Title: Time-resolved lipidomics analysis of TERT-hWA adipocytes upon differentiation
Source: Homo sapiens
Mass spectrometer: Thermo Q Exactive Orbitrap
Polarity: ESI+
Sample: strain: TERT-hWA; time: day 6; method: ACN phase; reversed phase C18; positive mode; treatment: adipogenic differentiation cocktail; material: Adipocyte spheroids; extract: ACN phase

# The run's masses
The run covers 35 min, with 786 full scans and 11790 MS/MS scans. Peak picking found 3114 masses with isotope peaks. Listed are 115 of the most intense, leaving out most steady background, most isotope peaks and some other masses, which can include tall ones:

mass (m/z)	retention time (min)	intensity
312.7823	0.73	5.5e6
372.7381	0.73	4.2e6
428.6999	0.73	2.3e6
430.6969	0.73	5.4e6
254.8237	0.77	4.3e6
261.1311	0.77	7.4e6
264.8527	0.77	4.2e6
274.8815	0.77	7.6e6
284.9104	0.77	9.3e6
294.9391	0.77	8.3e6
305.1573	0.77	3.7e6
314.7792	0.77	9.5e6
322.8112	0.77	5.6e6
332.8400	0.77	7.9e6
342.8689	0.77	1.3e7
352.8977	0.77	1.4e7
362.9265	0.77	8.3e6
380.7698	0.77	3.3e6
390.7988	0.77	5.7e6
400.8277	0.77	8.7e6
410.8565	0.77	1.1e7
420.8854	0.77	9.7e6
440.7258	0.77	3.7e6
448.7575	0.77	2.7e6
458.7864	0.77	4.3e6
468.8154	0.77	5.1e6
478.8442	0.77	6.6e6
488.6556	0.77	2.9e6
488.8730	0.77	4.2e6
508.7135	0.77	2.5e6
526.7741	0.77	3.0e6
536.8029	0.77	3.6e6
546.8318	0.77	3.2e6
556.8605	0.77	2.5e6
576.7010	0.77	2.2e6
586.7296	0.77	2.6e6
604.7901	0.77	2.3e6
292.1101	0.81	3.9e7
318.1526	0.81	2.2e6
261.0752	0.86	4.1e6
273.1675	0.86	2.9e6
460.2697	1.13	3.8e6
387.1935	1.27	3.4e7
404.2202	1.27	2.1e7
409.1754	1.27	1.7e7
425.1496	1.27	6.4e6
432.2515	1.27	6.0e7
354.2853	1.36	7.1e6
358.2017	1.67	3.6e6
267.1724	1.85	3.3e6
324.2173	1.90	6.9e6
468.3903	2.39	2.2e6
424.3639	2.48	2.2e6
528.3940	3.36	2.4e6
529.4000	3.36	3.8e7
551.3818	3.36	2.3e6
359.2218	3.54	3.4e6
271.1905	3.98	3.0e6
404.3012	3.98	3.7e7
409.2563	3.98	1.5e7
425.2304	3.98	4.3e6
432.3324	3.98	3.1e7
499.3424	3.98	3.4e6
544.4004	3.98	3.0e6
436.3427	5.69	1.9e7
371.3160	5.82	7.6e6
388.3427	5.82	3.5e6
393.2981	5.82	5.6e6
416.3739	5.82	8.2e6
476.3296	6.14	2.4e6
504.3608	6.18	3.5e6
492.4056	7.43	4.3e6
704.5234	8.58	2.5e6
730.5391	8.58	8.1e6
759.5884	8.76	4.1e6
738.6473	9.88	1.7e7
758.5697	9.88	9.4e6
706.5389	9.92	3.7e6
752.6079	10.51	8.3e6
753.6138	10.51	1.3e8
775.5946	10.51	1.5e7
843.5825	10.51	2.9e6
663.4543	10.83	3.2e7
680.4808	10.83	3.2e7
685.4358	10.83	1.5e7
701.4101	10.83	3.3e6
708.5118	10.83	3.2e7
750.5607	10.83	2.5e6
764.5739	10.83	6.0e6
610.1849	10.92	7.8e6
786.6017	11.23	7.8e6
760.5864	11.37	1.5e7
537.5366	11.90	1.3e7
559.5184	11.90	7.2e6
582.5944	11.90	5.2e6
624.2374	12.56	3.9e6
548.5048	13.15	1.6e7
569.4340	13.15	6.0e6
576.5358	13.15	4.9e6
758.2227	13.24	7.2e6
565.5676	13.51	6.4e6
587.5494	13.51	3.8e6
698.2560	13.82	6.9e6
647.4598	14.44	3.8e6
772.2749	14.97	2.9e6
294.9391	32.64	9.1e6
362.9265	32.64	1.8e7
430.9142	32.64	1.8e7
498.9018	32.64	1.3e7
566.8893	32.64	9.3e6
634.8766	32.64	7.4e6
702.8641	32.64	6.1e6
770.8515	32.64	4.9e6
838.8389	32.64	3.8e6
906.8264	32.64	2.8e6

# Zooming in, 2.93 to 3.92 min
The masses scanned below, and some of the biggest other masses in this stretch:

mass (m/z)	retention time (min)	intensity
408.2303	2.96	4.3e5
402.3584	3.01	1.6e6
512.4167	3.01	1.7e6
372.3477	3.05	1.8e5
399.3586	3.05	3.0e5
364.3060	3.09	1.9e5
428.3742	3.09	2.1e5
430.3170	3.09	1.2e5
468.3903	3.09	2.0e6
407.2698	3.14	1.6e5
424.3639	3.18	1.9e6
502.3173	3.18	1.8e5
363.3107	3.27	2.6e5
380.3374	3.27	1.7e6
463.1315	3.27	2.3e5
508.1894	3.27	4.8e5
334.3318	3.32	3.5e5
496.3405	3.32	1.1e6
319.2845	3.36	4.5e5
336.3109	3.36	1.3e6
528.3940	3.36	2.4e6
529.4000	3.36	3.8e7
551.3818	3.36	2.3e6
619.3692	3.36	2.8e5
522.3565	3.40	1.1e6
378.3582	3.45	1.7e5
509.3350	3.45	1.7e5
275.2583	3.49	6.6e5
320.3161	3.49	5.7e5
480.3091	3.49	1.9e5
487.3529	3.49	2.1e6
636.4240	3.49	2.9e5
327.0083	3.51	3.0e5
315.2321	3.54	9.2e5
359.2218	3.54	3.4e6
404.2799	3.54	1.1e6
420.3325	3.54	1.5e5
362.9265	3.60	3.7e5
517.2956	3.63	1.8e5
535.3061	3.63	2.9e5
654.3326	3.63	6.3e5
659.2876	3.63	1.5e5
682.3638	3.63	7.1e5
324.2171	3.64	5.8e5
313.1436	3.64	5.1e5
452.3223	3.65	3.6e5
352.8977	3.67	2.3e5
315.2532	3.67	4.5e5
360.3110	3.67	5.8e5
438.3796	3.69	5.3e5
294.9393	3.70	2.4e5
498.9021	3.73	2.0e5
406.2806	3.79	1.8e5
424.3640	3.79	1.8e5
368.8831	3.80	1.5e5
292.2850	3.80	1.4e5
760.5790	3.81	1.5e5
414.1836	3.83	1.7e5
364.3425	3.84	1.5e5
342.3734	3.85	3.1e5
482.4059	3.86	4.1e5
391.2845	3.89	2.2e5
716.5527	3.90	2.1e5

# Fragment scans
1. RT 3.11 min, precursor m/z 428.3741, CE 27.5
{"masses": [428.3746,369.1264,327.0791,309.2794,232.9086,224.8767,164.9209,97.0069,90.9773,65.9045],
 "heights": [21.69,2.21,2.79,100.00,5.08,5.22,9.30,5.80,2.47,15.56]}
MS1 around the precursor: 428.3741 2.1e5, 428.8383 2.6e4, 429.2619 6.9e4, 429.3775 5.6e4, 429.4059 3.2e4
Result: Composition C25H50NO4+; not identified further. (p = 0.99).
Assigned peaks:
- 428.3746: precursor
- 309.2794: C20H37O2+

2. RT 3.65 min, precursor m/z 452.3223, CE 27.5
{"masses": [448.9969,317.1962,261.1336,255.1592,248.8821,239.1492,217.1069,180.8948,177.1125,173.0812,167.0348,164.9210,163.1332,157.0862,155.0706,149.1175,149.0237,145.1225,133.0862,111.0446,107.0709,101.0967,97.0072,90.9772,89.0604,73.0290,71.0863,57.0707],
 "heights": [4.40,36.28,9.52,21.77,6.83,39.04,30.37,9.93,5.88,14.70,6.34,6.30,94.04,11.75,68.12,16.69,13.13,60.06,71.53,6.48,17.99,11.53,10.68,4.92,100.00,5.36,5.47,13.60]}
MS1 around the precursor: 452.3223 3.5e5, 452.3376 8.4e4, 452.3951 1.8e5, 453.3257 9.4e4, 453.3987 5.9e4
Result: Likely Bis[2-(2-butoxyethoxy)ethyl] hexandioate, CCCCOCCOCCOC(=O)CCCCC(=O)OCCOCCOCCCC (C22H42O8, [M+NH4]+). (p = 0.71).
Possible structures for C22H42O8 [M+NH4]+ (probability):
- Bis[2-(2-butoxyethoxy)ethyl] hexandioate, CCCCOCCOCCOC(=O)CCCCC(=O)OCCOCCOCCCC: 71%
- something else: 29%
Assigned peaks:
- 239.1492: C10H23O6+
- 217.1069: C10H17O5+
- 177.1125: C8H17O4+
- 173.0812: C8H13O4+
- 167.0348: C8H7O4+
- 163.1332: C8H19O3+
- 157.0862: C8H13O3+
- 155.0706: C8H11O3+
- 149.1175: C7H17O3+
- 149.0237: C8H5O3+
- 145.1225: C8H17O2+
- 133.0862: C6H13O3+
- 111.0446: C6H7O2+
- 107.0709: C4H11O3+
- 101.0967: C6H13O+
- 89.0604: C4H9O2+
- 73.0290: C3H5O2+
- 71.0863: C5H11+
- 57.0707: C4H9+

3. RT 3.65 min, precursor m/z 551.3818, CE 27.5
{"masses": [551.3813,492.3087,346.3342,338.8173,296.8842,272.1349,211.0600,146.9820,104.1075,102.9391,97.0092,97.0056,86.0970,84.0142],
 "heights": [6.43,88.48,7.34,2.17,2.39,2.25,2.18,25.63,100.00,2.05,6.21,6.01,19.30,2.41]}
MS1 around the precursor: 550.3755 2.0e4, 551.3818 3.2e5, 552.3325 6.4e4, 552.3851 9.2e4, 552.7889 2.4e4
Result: Mass differences fit C3H9N to 492.3087. Fragments with one fitting formula: 104.1075 C5H14NO+, 86.0970 C5H12N+. Possible markers: 104.1075 (choline), 86.0970 (leucine or isoleucine immonium). No confident formula. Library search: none.

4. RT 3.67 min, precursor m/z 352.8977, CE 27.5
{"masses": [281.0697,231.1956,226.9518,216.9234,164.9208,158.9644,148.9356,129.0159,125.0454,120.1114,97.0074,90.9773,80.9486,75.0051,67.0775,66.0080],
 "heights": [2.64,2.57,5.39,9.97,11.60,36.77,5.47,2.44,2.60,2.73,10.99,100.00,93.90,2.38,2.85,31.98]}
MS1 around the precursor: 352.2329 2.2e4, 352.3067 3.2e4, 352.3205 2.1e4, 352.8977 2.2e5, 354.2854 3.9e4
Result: Reads as inorganic or metal-containing ion. (p = 0.80)

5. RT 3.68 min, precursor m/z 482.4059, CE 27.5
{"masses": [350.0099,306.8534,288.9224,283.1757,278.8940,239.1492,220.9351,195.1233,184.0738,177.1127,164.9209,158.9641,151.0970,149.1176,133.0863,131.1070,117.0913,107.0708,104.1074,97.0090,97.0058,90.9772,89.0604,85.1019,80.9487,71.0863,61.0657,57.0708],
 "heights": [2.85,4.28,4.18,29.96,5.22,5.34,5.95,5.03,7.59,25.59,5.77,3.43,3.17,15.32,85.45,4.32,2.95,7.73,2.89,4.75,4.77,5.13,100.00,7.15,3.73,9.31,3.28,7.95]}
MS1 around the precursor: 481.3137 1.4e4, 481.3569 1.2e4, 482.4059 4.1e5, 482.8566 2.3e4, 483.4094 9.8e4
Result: Ion C25H56NO7+, likely [M+NH4]+ of C25H52O7; structure open. (p = 0.88).
Possible structures for C25H52O7 [M+NH4]+ (probability):
- CCCCCCCCCCCCCOCCOCCOCCOCCOCCOCCO: 27%
- CCCCCCCCCCCC(C)OCCOCCOCCOCCOCCOCCO (in silico): 8%
- something else: 65%
Assigned peaks:
- 283.1757: C12H27O7+
- 239.1492: C10H23O6+
- 195.1233: C8H19O5+
- 149.1176: C7H17O3+
- 131.1070: C7H15O2+
- 107.0708: C4H11O3+
- 85.1019: C6H13+
- 71.0863: C5H11+
- 57.0708: C4H9+

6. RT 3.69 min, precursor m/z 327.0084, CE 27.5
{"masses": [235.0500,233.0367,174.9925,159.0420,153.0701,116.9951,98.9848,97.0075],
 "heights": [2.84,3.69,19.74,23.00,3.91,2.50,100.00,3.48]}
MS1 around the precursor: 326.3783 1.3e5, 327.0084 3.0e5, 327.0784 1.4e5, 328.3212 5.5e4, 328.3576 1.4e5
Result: Tentative composition C9H19Cl3O4P+.

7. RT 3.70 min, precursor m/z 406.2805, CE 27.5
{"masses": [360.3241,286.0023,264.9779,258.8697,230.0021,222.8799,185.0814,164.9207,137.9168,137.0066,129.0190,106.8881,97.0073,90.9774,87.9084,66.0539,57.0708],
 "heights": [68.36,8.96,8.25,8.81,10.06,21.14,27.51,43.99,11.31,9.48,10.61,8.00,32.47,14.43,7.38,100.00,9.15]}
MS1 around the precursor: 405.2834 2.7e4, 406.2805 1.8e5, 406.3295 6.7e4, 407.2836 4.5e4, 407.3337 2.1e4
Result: Tentative composition C20H40NO7+. The call may need more than this one scan. Some main peaks are unassigned, so the spectrum may be mixed.

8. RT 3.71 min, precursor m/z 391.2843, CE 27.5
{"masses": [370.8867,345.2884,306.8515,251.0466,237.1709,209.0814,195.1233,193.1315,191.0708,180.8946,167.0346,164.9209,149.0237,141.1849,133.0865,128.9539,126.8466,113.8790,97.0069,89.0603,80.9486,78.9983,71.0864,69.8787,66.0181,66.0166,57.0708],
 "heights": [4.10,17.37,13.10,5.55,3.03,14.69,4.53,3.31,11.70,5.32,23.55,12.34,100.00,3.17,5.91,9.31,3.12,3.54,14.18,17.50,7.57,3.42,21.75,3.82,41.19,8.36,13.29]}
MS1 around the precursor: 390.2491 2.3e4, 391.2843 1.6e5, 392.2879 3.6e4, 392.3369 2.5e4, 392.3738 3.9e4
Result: Tentative composition C24H39O4+. (p = 0.68).
Assigned peaks:
- 209.0814: C11H13O4+
- 191.0708: C11H11O3+
- 167.0346: C8H7O4+
- 149.0237: C8H5O3+
- 71.0864: C5H11+
- 57.0708: C4H9+

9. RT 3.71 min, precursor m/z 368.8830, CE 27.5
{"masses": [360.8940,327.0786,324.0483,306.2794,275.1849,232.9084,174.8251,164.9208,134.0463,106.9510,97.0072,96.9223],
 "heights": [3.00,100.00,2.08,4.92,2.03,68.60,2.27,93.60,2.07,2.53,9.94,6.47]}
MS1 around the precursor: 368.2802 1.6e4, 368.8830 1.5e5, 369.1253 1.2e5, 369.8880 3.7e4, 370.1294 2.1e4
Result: Reads as inorganic or metal-containing ion. (p = 0.80) The spectrum may be mixed.

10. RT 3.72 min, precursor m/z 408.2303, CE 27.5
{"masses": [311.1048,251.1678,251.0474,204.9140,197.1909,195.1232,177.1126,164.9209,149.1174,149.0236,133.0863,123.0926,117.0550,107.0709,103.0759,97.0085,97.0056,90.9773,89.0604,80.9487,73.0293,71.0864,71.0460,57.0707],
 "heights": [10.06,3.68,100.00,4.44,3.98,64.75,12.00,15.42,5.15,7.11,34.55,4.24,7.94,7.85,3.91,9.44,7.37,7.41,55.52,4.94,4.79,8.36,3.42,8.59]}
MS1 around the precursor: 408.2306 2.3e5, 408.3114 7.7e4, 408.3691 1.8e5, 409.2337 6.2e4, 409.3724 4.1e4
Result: Fragments with one fitting formula: 149.1174 C7H17O3+, 133.0863 C6H13O3+, 117.0550 C5H9O3+, 107.0709 C4H11O3+, 89.0604 C4H9O2+. Possible markers: 133.0863 (polyethylene glycol unit), 89.0604 (polyethylene glycol unit). No confident formula. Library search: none. The spectrum may be mixed.

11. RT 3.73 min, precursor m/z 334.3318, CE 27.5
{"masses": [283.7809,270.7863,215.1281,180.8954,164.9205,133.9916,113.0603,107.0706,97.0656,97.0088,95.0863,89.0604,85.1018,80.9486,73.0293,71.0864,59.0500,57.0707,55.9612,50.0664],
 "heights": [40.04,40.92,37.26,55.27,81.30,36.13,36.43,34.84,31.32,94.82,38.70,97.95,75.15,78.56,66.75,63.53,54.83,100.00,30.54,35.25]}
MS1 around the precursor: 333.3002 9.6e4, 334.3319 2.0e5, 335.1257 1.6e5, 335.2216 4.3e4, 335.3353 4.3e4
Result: Tentative composition C19H44NO3+. This scan alone may not settle the call.

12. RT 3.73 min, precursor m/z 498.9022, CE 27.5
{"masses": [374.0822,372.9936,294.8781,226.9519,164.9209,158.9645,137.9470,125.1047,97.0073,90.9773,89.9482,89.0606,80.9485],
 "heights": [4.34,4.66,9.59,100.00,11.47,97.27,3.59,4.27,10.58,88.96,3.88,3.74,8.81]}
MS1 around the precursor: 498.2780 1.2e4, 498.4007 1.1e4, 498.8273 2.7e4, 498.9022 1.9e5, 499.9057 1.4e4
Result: Reads as salt cluster ion. (p = 0.96)

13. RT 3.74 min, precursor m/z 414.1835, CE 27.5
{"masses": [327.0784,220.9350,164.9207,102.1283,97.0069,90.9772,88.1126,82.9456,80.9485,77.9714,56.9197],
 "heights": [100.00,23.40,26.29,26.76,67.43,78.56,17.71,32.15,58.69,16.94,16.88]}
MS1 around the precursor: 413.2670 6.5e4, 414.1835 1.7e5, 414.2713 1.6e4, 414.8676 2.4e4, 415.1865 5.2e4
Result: Fragments with one fitting formula: 102.1283 C6H16N+, 88.1126 C5H14N+. No confident formula. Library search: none.

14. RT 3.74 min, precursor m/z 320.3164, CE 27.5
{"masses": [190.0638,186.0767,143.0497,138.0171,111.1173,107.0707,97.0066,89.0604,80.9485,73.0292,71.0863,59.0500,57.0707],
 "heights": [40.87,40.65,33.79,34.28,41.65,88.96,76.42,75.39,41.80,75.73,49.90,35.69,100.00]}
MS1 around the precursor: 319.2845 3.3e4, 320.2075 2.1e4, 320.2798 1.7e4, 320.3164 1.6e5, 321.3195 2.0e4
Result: Ion C18H42NO3+, likely [M+NH4]+ of C18H38O3; structure open. (p = 0.79).
Possible structures for C18H38O3 [M+NH4]+ (probability):
- 2-(2-tetradecoxyethoxy)ethanol, CCCCCCCCCCCCCCOCCOCCO: 32%
- something else: 68%
Assigned peaks:
- 111.1173: C8H15+
- 107.0707: C4H11O3+
- 73.0292: C3H5O2+
- 71.0863: C5H11+
- 59.0500: C3H7O+
- 57.0707: C4H9+

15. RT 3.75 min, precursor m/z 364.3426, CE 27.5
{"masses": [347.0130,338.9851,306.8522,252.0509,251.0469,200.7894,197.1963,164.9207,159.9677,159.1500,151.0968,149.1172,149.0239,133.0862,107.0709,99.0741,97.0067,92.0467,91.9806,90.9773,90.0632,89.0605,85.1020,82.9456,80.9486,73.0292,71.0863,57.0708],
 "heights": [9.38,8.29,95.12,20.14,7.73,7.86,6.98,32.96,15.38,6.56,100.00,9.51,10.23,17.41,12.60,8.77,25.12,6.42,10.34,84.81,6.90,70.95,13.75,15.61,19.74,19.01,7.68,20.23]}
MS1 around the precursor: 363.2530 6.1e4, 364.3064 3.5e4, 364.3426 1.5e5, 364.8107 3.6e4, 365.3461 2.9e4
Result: Tentatively 2-[2-(2-tetradecoxyethoxy)ethoxy]ethanol, CCCCCCCCCCCCCCOCCOCCOCCO or a related isomer (C20H42O4, [M+NH4]+). Some main peaks are unassigned, so the spectrum may be mixed. The spectrum may be mixed.

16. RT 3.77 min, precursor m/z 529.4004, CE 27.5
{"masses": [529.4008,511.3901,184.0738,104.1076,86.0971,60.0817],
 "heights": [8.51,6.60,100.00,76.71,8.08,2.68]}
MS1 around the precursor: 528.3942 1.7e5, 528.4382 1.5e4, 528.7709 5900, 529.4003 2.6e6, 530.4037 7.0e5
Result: Tentative formulas, best first: C32H53N2O4+, score 0.89. The first would be C32H52N2O4 as [M+H]+. Under C32H53N2O4+: fragments: 511.3901 C32H51N2O3+, 104.1076 C5H14NO+, 86.0971 C5H12N+. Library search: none.

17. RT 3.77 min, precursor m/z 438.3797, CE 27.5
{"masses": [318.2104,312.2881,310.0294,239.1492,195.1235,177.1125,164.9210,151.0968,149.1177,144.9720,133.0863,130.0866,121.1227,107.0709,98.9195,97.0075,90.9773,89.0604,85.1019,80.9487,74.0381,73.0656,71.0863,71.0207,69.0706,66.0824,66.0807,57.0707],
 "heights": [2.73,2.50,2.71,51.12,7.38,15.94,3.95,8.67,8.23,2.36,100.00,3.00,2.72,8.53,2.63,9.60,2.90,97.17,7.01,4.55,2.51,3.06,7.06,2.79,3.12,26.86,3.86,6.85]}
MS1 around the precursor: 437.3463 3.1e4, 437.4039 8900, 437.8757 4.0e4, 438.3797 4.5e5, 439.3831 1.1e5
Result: Ion C23H52NO6+, likely [M+NH4]+ of C23H48O6; structure open. (p = 0.87).
Possible structures for C23H48O6 [M+NH4]+ (probability):
- 2-[2-[2-[2-(2-tridecoxyethoxy)ethoxy]ethoxy]ethoxy]ethanol, CCCCCCCCCCCCCOCCOCCOCCOCCOCCO: 13%
- CCCCCCCCCCCC(C)OCCOCCOCCOCCOCCO (in silico): 8%
- CCCCCCCC(CCCCC)OCCOCCOCCOCCOCCO: 3%
- something else: 76%
Assigned peaks:
- 239.1492: C10H23O6+
- 195.1235: C8H19O5+
- 151.0968: C6H15O4+
- 149.1177: C7H17O3+
- 107.0709: C4H11O3+
- 85.1019: C6H13+
- 71.0863: C5H11+
- 57.0707: C4H9+

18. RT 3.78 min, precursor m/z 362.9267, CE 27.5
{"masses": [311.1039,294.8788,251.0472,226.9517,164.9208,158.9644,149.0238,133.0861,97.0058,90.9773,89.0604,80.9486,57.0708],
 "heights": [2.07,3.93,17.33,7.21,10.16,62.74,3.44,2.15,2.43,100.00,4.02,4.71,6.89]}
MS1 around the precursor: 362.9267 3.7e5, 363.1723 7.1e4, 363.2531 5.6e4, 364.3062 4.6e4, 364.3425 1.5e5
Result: Reads as salt cluster ion. (p = 0.94)

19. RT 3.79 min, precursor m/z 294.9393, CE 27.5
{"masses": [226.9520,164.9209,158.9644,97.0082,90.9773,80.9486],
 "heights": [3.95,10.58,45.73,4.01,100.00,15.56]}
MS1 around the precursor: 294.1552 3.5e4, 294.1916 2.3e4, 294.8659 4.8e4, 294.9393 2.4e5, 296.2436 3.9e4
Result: Reads as salt cluster ion. (p = 0.80)

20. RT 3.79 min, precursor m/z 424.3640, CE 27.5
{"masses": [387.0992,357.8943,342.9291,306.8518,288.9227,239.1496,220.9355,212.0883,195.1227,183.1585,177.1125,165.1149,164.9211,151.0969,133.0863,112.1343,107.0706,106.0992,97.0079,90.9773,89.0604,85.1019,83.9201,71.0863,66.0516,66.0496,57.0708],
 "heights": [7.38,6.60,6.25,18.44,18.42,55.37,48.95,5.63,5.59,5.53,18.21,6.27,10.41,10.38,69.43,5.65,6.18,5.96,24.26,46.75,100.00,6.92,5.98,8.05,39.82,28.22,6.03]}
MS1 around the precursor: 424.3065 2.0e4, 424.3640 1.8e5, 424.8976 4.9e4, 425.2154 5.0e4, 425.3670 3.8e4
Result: Tentatively Laureth-5, CCCCCCCCCCCCOCCOCCOCCOCCOCCO or a related isomer (C22H46O6, [M+NH4]+). (p = 0.58). Class: Organooxygen compounds.
Assigned peaks:
- 239.1496: C10H23O6+
- 195.1227: C8H19O5+
- 151.0969: C6H15O4+
- 107.0706: C4H11O3+
- 85.1019: C6H13+
- 71.0863: C5H11+
- 57.0708: C4H9+

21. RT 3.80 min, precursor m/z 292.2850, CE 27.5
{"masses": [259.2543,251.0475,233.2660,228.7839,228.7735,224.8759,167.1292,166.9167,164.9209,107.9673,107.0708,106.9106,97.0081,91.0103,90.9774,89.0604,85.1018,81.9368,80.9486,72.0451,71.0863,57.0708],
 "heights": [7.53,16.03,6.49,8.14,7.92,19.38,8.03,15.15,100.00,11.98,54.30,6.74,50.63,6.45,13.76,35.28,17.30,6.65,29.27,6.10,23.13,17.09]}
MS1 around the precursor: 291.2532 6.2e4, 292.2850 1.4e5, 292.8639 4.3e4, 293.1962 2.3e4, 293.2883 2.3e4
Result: Composition C16H38NO3+; not identified further. This scan alone may not settle the call. Some main peaks are unassigned, so the spectrum may be mixed.

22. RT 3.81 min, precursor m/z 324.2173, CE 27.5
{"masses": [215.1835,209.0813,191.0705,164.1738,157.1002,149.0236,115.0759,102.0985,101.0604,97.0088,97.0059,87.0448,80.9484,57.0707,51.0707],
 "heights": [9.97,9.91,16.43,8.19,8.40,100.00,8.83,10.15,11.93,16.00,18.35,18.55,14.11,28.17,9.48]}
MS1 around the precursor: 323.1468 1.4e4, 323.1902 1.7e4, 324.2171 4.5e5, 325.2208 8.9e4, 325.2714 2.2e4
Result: Ion C18H30NO4+, likely [M+NH4]+ of C18H26O4; structure open. This scan alone may not settle the call. (p = 0.88).
Assigned peaks:
- 209.0813: C11H13O4+
- 149.0236: C8H5O3+
- 115.0759: C6H11O2+
- 101.0604: C5H9O2+
- 87.0448: C4H7O2+
- 57.0707: C4H9+

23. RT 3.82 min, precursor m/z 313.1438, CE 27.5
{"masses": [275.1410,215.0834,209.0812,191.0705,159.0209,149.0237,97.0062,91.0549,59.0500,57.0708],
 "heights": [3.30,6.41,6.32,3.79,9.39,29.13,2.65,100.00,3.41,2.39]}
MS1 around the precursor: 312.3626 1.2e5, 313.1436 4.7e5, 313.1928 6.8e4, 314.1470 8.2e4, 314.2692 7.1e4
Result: [M+H]+ of C19H20O4; probably Benzyl butyl phthalate, CCCCOC(=O)c1ccccc1C(=O)OCc1ccccc1 or a near isomer. (p = 0.83). Class: Benzene and substituted derivatives.
Assigned peaks:
- 209.0812: C11H13O4+
- 149.0237: C8H5O3+
- 91.0549: C7H7+

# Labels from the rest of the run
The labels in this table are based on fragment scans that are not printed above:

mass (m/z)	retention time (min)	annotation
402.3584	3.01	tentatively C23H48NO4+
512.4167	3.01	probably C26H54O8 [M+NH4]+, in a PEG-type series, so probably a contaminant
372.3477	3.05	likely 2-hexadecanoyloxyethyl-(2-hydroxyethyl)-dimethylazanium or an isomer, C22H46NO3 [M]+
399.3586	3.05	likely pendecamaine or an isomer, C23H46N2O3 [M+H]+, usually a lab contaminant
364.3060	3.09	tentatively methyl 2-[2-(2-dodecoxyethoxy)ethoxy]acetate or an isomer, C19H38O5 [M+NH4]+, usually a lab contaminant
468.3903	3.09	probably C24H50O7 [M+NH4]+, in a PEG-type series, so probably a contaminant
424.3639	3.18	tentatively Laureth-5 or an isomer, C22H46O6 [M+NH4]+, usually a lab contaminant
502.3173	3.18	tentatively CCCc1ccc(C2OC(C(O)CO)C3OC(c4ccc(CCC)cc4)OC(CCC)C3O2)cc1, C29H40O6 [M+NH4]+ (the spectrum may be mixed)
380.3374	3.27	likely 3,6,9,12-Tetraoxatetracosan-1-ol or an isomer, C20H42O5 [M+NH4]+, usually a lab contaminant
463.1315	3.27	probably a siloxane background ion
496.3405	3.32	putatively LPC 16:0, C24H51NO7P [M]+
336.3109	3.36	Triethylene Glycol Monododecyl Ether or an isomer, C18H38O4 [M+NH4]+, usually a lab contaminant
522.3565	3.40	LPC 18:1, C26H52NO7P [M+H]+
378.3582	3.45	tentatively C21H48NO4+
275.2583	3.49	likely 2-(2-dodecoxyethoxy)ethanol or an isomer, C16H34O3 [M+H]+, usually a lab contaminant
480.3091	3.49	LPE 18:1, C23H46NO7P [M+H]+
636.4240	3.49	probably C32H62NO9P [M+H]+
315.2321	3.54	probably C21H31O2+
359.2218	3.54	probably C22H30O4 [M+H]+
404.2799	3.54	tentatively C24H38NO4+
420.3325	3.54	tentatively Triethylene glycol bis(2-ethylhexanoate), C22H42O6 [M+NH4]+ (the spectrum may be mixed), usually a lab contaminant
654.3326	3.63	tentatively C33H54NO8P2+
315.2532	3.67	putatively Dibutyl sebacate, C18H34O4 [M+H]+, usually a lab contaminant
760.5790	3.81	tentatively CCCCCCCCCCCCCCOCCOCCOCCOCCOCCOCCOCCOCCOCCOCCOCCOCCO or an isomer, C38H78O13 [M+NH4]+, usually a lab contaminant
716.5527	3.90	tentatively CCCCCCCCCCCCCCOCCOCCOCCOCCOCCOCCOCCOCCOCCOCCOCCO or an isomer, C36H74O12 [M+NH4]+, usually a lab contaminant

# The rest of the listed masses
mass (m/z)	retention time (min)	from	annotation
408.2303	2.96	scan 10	unknown
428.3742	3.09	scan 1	C25H50NO4+
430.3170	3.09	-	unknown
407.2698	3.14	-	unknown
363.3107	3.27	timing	probably [M+H]+ of the molecule that gives 380.3374 (likely 3,6,9,12-Tetraoxatetracosan-1-ol or an isomer), usually a lab contaminant
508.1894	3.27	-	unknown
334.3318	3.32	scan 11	tentatively C19H44NO3+
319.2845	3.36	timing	probably [M+H]+ of the molecule that gives 336.3109 (Triethylene Glycol Monododecyl Ether or an isomer), usually a lab contaminant
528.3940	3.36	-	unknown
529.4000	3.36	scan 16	unknown
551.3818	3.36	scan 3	unknown
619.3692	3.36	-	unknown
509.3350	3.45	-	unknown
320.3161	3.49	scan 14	probably C18H38O3 [M+NH4]+
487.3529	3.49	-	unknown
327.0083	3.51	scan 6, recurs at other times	tentatively C9H19Cl3O4P+ (perhaps background, or a peak's tail)
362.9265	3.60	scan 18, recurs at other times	probably a salt cluster ion (perhaps background, or a peak's tail)
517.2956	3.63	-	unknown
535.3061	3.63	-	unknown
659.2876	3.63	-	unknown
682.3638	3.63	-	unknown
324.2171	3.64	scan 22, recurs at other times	probably C18H26O4 [M+NH4]+ (perhaps background, or a peak's tail)
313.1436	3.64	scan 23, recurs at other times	likely Benzyl butyl phthalate or an isomer, C19H20O4 [M+H]+, usually a lab contaminant (perhaps background, or a peak's tail)
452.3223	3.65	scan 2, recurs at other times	likely Bis[2-(2-butoxyethoxy)ethyl] hexandioate, C22H42O8 [M+NH4]+, usually a lab contaminant (perhaps background, or a peak's tail)
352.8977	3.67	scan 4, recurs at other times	probably an inorganic or metal-containing ion (perhaps background, or a peak's tail)
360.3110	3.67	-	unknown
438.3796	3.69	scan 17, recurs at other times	probably C23H48O6 [M+NH4]+ (perhaps background, or a peak's tail)
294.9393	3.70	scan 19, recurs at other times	probably a salt cluster ion (perhaps background, or a peak's tail)
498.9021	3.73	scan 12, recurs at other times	probably a salt cluster ion (perhaps background, or a peak's tail)
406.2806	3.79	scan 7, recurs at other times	tentatively C20H40NO7+ (the spectrum may be mixed) (perhaps background, or a peak's tail)
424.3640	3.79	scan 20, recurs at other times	tentatively Laureth-5 or an isomer, C22H46O6 [M+NH4]+, usually a lab contaminant (perhaps background, or a peak's tail)
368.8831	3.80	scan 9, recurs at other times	probably an inorganic or metal-containing ion (perhaps background, or a peak's tail)
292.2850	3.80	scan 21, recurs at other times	probably C16H38NO3+ (the spectrum may be mixed) (perhaps background, or a peak's tail)
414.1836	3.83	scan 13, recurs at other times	unknown (perhaps background, or a peak's tail)
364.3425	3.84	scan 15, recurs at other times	tentatively 2-[2-(2-tetradecoxyethoxy)ethoxy]ethanol or an isomer, C20H42O4 [M+NH4]+ (the spectrum may be mixed), usually a lab contaminant (perhaps background, or a peak's tail)
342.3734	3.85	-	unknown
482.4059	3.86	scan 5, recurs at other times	probably C25H52O7 [M+NH4]+ (perhaps background, or a peak's tail)
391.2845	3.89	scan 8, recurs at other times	tentatively C24H39O4+ (perhaps background, or a peak's tail)

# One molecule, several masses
- At 3.27 min, 2 masses probably come from one molecule, likely 3,6,9,12-Tetraoxatetracosan-1-ol or an isomer (C20H42O5), usually a lab contaminant: 380.3374 [M+NH4]+ and 363.3107 [M+H]+.
- At 3.36 min, 2 masses probably come from one molecule, Triethylene Glycol Monododecyl Ether or an isomer (C18H38O4), usually a lab contaminant: 336.3109 [M+NH4]+ and 319.2845 [M+H]+.